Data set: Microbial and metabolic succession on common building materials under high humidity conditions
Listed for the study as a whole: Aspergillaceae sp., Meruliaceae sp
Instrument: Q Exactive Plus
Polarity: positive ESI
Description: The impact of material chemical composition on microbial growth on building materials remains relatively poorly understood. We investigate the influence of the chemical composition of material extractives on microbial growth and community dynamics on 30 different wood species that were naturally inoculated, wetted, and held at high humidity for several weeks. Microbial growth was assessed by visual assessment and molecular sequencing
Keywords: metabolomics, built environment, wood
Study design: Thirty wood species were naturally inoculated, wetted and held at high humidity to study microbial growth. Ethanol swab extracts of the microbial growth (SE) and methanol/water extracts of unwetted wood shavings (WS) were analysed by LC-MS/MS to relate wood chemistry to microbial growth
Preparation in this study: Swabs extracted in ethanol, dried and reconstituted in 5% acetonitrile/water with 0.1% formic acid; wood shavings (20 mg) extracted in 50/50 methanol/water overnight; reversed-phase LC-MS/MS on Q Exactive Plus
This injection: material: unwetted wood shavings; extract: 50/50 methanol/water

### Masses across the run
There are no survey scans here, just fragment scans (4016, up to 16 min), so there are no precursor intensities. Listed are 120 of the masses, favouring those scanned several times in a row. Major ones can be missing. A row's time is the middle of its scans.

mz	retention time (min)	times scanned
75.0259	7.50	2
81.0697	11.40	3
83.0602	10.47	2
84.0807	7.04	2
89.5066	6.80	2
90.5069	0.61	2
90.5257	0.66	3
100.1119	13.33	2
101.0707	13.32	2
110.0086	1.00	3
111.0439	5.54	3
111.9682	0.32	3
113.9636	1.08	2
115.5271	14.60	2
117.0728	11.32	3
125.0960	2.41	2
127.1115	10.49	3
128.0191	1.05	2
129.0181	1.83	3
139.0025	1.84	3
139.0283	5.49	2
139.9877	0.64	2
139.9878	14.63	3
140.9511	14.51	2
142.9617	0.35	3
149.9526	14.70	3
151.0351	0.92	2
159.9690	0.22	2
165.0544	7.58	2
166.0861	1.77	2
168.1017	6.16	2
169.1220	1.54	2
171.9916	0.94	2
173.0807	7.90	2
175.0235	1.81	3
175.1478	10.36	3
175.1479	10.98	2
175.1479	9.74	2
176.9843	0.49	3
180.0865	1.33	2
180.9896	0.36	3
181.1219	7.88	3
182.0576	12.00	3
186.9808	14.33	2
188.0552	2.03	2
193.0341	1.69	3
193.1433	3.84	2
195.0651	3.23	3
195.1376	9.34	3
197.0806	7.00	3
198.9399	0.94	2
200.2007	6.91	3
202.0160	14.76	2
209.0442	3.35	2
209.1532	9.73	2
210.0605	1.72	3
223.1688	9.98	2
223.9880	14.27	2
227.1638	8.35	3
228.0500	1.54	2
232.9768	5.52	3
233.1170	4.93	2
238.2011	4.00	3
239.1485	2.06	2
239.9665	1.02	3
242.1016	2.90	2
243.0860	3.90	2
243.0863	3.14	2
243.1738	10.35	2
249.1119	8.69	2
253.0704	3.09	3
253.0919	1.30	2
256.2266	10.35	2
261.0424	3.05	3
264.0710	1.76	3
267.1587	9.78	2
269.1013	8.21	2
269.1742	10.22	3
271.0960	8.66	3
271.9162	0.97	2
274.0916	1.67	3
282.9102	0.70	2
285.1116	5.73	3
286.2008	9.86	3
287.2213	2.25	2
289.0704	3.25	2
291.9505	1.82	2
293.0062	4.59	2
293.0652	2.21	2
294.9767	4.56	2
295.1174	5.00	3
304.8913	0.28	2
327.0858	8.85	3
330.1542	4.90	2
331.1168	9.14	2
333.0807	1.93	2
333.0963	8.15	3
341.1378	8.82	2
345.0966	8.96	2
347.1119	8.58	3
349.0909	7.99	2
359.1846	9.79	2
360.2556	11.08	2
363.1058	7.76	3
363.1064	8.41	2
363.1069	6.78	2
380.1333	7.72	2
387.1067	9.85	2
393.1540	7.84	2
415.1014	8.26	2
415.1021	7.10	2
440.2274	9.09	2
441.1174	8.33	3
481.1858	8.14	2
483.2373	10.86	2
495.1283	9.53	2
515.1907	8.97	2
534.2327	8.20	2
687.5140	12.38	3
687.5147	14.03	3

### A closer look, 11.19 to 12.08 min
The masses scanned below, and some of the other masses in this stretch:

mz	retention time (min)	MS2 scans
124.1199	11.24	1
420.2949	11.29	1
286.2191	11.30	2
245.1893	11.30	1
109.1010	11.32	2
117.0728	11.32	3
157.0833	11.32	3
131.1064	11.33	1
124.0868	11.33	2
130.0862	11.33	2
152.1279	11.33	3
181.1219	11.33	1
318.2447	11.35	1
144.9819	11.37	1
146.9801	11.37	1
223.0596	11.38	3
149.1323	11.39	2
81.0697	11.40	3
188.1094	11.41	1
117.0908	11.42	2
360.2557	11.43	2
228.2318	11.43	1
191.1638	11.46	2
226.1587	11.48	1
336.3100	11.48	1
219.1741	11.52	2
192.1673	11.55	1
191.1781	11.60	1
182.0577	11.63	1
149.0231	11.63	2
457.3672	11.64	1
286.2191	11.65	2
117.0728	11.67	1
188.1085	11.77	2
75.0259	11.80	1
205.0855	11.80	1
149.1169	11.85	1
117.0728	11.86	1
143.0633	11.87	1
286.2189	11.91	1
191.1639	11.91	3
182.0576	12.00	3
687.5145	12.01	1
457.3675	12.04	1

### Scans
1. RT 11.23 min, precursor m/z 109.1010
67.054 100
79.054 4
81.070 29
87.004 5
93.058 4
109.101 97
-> The ion is C8H13+. (p = 1.00).
Annotated peaks: 67.054 = C5H7+ loss of C3H6; 79.054 = C6H7+ loss of C2H6; 81.070 = C6H9+ loss of C2H4; 109.101 = precursor

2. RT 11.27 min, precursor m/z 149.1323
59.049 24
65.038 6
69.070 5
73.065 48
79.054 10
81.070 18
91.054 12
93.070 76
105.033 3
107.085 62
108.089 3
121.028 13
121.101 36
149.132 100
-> The ion is C11H17+. (p = 1.00).
Annotated peaks: 65.038 = C5H5+ loss of C6H12; 69.070 = C5H9+ loss of C6H8; 79.054 = C6H7+ loss of C5H10; 81.070 = C6H9+ loss of C5H8; 91.054 = C7H7+ loss of C4H10; 93.070 = C7H9+ loss of C4H8; 107.085 = C8H11+ loss of C3H6; 121.101 = C9H13+ loss of C2H4; 149.132 = precursor

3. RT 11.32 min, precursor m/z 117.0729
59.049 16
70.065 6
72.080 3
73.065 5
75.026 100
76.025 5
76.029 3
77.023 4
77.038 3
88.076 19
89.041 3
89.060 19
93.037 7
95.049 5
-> The ion is C6H13S+. This ion alone may not settle the call. (p = 0.93).
Annotated peaks: 75.026 = C3H7S+ loss of C3H6

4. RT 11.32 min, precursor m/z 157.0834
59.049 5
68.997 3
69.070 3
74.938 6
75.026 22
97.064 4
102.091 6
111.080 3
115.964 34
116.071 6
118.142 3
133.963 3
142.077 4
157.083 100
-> The ion is C6H14NaO3+. This ion alone may not settle the call.

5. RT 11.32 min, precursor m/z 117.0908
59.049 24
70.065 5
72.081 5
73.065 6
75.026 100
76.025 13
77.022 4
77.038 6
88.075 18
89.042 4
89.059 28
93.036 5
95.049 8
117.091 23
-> Ion formula probably C6H13O2+. Possibly formed in the source. Much of the strong signal is not assigned to this ion.

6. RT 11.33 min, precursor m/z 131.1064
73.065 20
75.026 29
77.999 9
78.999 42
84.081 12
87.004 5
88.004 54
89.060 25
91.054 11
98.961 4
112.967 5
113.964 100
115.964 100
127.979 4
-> Precursor loses C3H6 to 89.060. Small ions: 89.060 C4H9O2+, 84.081 C5H10N+, 73.065 C4H9O+. Commonly read as 89.060 (polyethylene glycol unit), though other structures fit.

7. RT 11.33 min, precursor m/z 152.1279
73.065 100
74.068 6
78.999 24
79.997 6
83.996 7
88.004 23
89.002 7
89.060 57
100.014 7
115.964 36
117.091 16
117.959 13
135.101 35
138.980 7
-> [M+NH4]+ of C6H14O3; best candidate, uncertain: 2-(2-Ethoxyethoxy)ethanol, CCOCCOCCO. (p = 0.67). Class: Organooxygen compounds.
Ranked candidates for C6H14O3 [M+NH4]+: 2-(2-Ethoxyethoxy)ethanol, CCOCCOCCO: 0.67; not listed: 0.33
Annotated peaks: 73.065 = C4H9O+; 89.060 = C4H9O2+; 117.091 = C6H13O2+ loss of H2O + NH3; 135.101 = C6H15O3+ loss of NH3

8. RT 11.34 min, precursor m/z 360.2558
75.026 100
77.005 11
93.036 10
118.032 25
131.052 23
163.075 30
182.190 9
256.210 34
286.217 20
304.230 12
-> Formula candidates: C19H38NO3S+, score 0.90. Top candidate: [M+H]+ of C19H37NO3S. Under C19H38NO3S+: assigned ions: 304.230 C16H34NO2S+, 256.210 C15H30NS+, 182.190 C12H24N+, 163.075 C10H11O2+, 131.052 C6H11OS+, 118.032 C4H8NOS+, 93.036 C3H9OS+, 77.005 C2H5OS+, 75.026 C3H7S+.

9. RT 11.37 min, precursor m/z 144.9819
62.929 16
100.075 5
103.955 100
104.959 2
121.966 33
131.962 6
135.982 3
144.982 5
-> Reads as inorganic or metal-containing ion. (p = 0.80)

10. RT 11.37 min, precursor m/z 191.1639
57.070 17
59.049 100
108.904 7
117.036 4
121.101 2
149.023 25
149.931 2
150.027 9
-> C10H23O3+; most likely C10H22O3 as [M+H]+. No structure assigned. (p = 0.96). Class: Organooxygen compounds.
Ranked candidates for C10H22O3 [M+H]+: 1-(1-butoxypropan-2-yloxy)propan-2-ol, CCCCOCC(C)OCC(C)O: 0.17; 3-(3-butoxypropoxy)propan-1-ol, CCCCOCCCOCCCO (in silico): 0.03; not listed: 0.80
Annotated peaks: 57.070 = C4H9+; 59.049 = C3H7O+

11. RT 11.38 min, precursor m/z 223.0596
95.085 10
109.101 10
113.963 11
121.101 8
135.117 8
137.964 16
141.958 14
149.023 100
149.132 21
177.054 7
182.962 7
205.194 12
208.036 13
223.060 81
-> C11H11O5+; most likely C11H10O5 as [M+H]+. No structure assigned. (p = 0.73).
Ranked candidates for C11H10O5 [M+H]+: ethyl 2-(1,3-benzodioxol-5-yl)-2-oxoacetate, CCOC(=O)C(=O)c1ccc2c(c1)OCO2: 0.04; 2-(2-oxopropoxycarbonyl)benzoic acid, CC(=O)COC(=O)c1ccccc1C(=O)O: 0.04; 2-(oxiran-2-ylmethoxycarbonyl)benzoic acid, O=C(O)c1ccccc1C(=O)OCC1CO1: 0.04; not listed: 0.88
Annotated peaks: 149.023 = C8H5O3+ loss of C3H6O2; 177.054 = C10H9O3+ loss of CH2O2; 208.036 = C10H8O5+•; 223.060 = precursor

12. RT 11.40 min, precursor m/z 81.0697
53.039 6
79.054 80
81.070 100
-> The ion is C6H9+.

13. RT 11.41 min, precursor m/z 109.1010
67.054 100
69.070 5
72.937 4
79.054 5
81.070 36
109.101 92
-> The ion is C8H13+. Possibly formed in the source. (p = 1.00).
Annotated peaks: 67.054 = C5H7+ loss of C3H6; 69.070 = C5H9+ loss of C3H4; 79.054 = C6H7+ loss of C2H6; 81.070 = C6H9+ loss of C2H4; 109.101 = precursor

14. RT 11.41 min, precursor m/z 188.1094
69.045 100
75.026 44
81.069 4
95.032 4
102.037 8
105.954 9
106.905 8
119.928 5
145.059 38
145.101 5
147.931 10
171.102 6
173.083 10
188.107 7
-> Unknown.

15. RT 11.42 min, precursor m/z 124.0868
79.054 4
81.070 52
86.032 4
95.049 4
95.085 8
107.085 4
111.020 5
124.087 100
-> C6H10N3+; most likely C6H9N3 as [M+H]+. No structure assigned.

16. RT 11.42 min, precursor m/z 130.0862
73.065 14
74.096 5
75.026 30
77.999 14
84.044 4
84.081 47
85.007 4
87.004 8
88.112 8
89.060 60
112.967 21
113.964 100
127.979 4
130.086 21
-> The ion is C6H12NO2+.

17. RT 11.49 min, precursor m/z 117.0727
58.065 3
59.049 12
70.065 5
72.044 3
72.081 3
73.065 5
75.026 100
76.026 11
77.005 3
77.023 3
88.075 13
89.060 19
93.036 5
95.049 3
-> C6H13S+; most likely C6H12S as [M+H]+. No structure assigned. A better scan would help confirm this. (p = 0.83).
Annotated peaks: 75.026 = C3H7S+ loss of C3H6

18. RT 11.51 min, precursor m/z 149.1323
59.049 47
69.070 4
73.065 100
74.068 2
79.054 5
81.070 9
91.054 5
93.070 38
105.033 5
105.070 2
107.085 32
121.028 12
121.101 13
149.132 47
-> The ion is C11H17+.

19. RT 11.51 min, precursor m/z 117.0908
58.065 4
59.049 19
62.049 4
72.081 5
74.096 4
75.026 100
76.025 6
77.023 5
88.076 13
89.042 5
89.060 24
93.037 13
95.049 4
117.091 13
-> The ion is C6H13O2+. Possibly formed in the source. Much of the strong signal is not assigned to this ion.

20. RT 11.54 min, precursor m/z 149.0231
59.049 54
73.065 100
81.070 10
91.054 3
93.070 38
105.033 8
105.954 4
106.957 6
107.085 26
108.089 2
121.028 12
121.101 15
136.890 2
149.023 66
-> The ion is C8H5O3+. A better scan would help confirm this. Much of the strong signal is not assigned to this ion.

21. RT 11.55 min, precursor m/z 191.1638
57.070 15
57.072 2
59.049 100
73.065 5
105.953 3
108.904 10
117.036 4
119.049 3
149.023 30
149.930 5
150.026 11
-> C10H23O3+; most likely C10H22O3 as [M+H]+. No structure assigned. (p = 0.97). Class: Organooxygen compounds.
Ranked candidates for C10H22O3 [M+H]+: 1-(1-butoxypropan-2-yloxy)propan-2-ol, CCCCOCC(C)OCC(C)O: 0.17; 3-(3-butoxypropoxy)propan-1-ol, CCCCOCCCOCCCO (in silico): 0.03; not listed: 0.80
Annotated peaks: 57.070 = C4H9+; 59.049 = C3H7O+; 73.065 = C4H9O+

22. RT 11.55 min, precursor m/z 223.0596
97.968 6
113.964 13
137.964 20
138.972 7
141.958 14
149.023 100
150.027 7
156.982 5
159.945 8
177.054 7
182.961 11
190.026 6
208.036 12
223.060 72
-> C11H11O5+; most likely C11H10O5 as [M+H]+. No structure assigned. (p = 0.76).
Ranked candidates for C11H10O5 [M+H]+: ethyl 2-(1,3-benzodioxol-5-yl)-2-oxoacetate, CCOC(=O)C(=O)c1ccc2c(c1)OCO2: 0.04; 2-(2-oxopropoxycarbonyl)benzoic acid, CC(=O)COC(=O)c1ccccc1C(=O)O: 0.04; 2-(oxiran-2-ylmethoxycarbonyl)benzoic acid, O=C(O)c1ccccc1C(=O)OCC1CO1: 0.04; not listed: 0.88
Annotated peaks: 149.023 = C8H5O3+ loss of C3H6O2; 177.054 = C10H9O3+ loss of CH2O2; 208.036 = C10H8O5+•; 223.060 = precursor

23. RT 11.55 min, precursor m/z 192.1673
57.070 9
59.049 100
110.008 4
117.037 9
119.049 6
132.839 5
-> C10H23O3+; most likely C10H22O3 as [M+H]+. No structure assigned. (p = 0.88) Class: Organooxygen compounds. What was isolated is the M+1 isotope of that ion.

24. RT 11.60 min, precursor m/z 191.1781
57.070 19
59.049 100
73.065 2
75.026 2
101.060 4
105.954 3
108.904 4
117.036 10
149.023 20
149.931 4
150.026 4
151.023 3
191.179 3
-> Small ions: 57.070 C4H9+.

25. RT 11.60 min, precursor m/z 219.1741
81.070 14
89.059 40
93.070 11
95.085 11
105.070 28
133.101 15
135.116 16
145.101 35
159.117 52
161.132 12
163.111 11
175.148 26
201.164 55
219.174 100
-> The ion is C15H23O+. (p = 1.00).
Annotated peaks: 81.070 = C6H9+; 93.070 = C7H9+; 95.085 = C7H11+; 105.070 = C8H9+; 133.101 = C10H13+ loss of C5H10O; 135.116 = C10H15+ loss of C5H8O; 145.101 = C11H13+ loss of C4H10O; 159.117 = C12H15+ loss of C3H8O; 161.132 = C12H17+ loss of C3H6O; 163.111 = C11H15O+ loss of C4H8; 175.148 = C13H19+ loss of C2H4O; 201.164 = C15H21+ loss of H2O; 219.174 = precursor

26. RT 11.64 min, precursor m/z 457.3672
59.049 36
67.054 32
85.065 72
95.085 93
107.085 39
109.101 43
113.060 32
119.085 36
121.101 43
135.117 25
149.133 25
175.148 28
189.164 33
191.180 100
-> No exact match. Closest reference: Uvaol, CC1CCC2(CO)CCC3(C)C(=CCC4C5(C)CCC(O)C(C)(C)C5CCC43C)C2C1C ([M+H]+ 443.3884), shifted by +13.9793 (+O -H2). 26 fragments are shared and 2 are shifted. Formula C30H48O3, [M+H]+. The scaffold is a hypothesis.
Annotated peaks: 67.054 = C5H7+; 85.065 = C5H9O+; 95.085 = C7H11+; 107.085 = C8H11+; 109.101 = C8H13+; 113.060 = C6H9O2+; 119.085 = C9H11+; 121.101 = C9H13+; 135.117 = C10H15+; 149.133 = C11H17+; 175.148 = C13H19+; 189.164 = C14H21+; 191.180 = C14H23+

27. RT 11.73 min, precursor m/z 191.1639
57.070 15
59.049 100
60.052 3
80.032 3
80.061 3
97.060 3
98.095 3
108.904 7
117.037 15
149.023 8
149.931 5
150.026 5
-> C10H23O3+; most likely C10H22O3 as [M+H]+. No structure assigned. (p = 0.95). Class: Organooxygen compounds.
Ranked candidates for C10H22O3 [M+H]+: 1-(1-butoxypropan-2-yloxy)propan-2-ol, CCCCOCC(C)OCC(C)O: 0.17; 3-(3-butoxypropoxy)propan-1-ol, CCCCOCCCOCCCO (in silico): 0.03; not listed: 0.80
Annotated peaks: 57.070 = C4H9+; 59.049 = C3H7O+

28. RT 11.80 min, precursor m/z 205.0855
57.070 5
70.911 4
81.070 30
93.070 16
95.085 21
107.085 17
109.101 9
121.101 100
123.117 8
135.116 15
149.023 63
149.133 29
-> The ion is C12H13O3+. (p = 1.00). Class: Benzene and substituted derivatives.
Annotated peaks: 57.070 = C4H9+; 81.070 = C6H9+; 93.070 = C7H9+; 107.085 = C8H11+ loss of C4H2O3; 121.101 = C9H13+ loss of C3O3; 149.023 = C8H5O3+ loss of C4H8

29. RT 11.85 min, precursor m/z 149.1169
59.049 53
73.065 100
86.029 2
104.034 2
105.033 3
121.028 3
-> C7H17O3+; most likely C7H16O3 as [M+H]+. No structure assigned. (p = 0.98). Class: Organooxygen compounds.
Ranked candidates for C7H16O3 [M+H]+: 1-(1-methoxypropan-2-yloxy)propan-2-ol, COCC(C)OCC(C)O: 0.21; 2-(2-methoxypropoxy)propan-1-ol, COC(C)COC(C)CO: 0.03; not listed: 0.76
Annotated peaks: 59.049 = C3H7O+ loss of C4H10O2; 73.065 = C4H9O+ loss of C3H8O2

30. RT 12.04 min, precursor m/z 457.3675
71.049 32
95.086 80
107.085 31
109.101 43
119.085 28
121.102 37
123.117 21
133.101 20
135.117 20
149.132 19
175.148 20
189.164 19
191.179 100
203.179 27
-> C30H49O3+; most likely C30H48O3 as [M+H]+. No structure assigned. (p = 0.91). Class: Prenol lipids.
Annotated peaks: 71.049 = C4H7O+; 95.086 = C7H11+; 107.085 = C8H11+; 109.101 = C8H13+; 119.085 = C9H11+; 121.102 = C9H13+; 123.117 = C9H15+; 133.101 = C10H13+; 135.117 = C10H15+; 149.132 = C11H17+; 175.148 = C13H19+; 189.164 = C14H21+; 191.179 = C14H23+; 203.179 = C15H23+

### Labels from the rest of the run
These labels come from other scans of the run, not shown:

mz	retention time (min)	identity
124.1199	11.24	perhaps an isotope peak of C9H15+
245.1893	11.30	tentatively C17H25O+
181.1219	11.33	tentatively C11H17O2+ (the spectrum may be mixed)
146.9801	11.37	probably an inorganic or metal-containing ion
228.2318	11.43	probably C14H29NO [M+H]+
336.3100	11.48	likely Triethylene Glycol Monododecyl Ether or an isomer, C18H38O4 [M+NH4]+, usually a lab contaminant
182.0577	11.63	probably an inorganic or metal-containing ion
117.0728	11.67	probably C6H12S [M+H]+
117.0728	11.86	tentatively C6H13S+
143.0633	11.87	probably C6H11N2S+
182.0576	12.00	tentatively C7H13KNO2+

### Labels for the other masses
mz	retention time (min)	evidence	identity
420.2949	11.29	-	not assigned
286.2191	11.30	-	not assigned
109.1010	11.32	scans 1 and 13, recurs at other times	C8H13+ (perhaps background, or a peak's tail)
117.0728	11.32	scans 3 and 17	probably C6H12S [M+H]+
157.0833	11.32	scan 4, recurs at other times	probably C6H14NaO3+ (perhaps background, or a peak's tail)
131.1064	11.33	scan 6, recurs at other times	not assigned (perhaps background, or a peak's tail)
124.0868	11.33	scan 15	probably C6H9N3 [M+H]+
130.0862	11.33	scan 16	probably C6H12NO2+
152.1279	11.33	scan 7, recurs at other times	tentatively 2-(2-Ethoxyethoxy)ethanol, C6H14O3 [M+NH4]+, usually a lab contaminant (perhaps background, or a peak's tail)
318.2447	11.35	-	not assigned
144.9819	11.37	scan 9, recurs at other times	probably an inorganic or metal-containing ion (perhaps background, or a peak's tail)
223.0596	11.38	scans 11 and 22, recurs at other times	probably C11H10O5 [M+H]+ (perhaps background, or a peak's tail)
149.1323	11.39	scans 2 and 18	C11H17+
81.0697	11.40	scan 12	probably C6H9+
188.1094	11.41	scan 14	not assigned
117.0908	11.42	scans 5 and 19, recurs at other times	tentatively C6H13O2+ (the spectrum may be mixed) (perhaps background, or a peak's tail)
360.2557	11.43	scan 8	not assigned
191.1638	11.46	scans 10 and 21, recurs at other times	probably C10H22O3 [M+H]+ (perhaps background, or a peak's tail)
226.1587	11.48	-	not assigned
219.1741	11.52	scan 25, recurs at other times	C15H23O+ (perhaps background, or a peak's tail)
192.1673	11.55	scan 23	perhaps an isotope peak of C10H23O3+
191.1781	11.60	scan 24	not assigned
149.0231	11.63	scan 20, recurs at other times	probably C8H5O3+ (the spectrum may be mixed) (perhaps background, or a peak's tail)
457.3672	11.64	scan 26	probably C30H48O3 [M+H]+
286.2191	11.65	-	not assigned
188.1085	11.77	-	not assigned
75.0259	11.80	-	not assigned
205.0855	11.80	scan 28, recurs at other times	C12H13O3+ (perhaps background, or a peak's tail)
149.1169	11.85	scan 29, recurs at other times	probably C7H16O3 [M+H]+ (perhaps background, or a peak's tail)
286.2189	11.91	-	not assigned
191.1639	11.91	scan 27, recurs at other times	probably C10H22O3 [M+H]+ (perhaps background, or a peak's tail)
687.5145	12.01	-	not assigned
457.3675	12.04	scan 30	probably C30H48O3 [M+H]+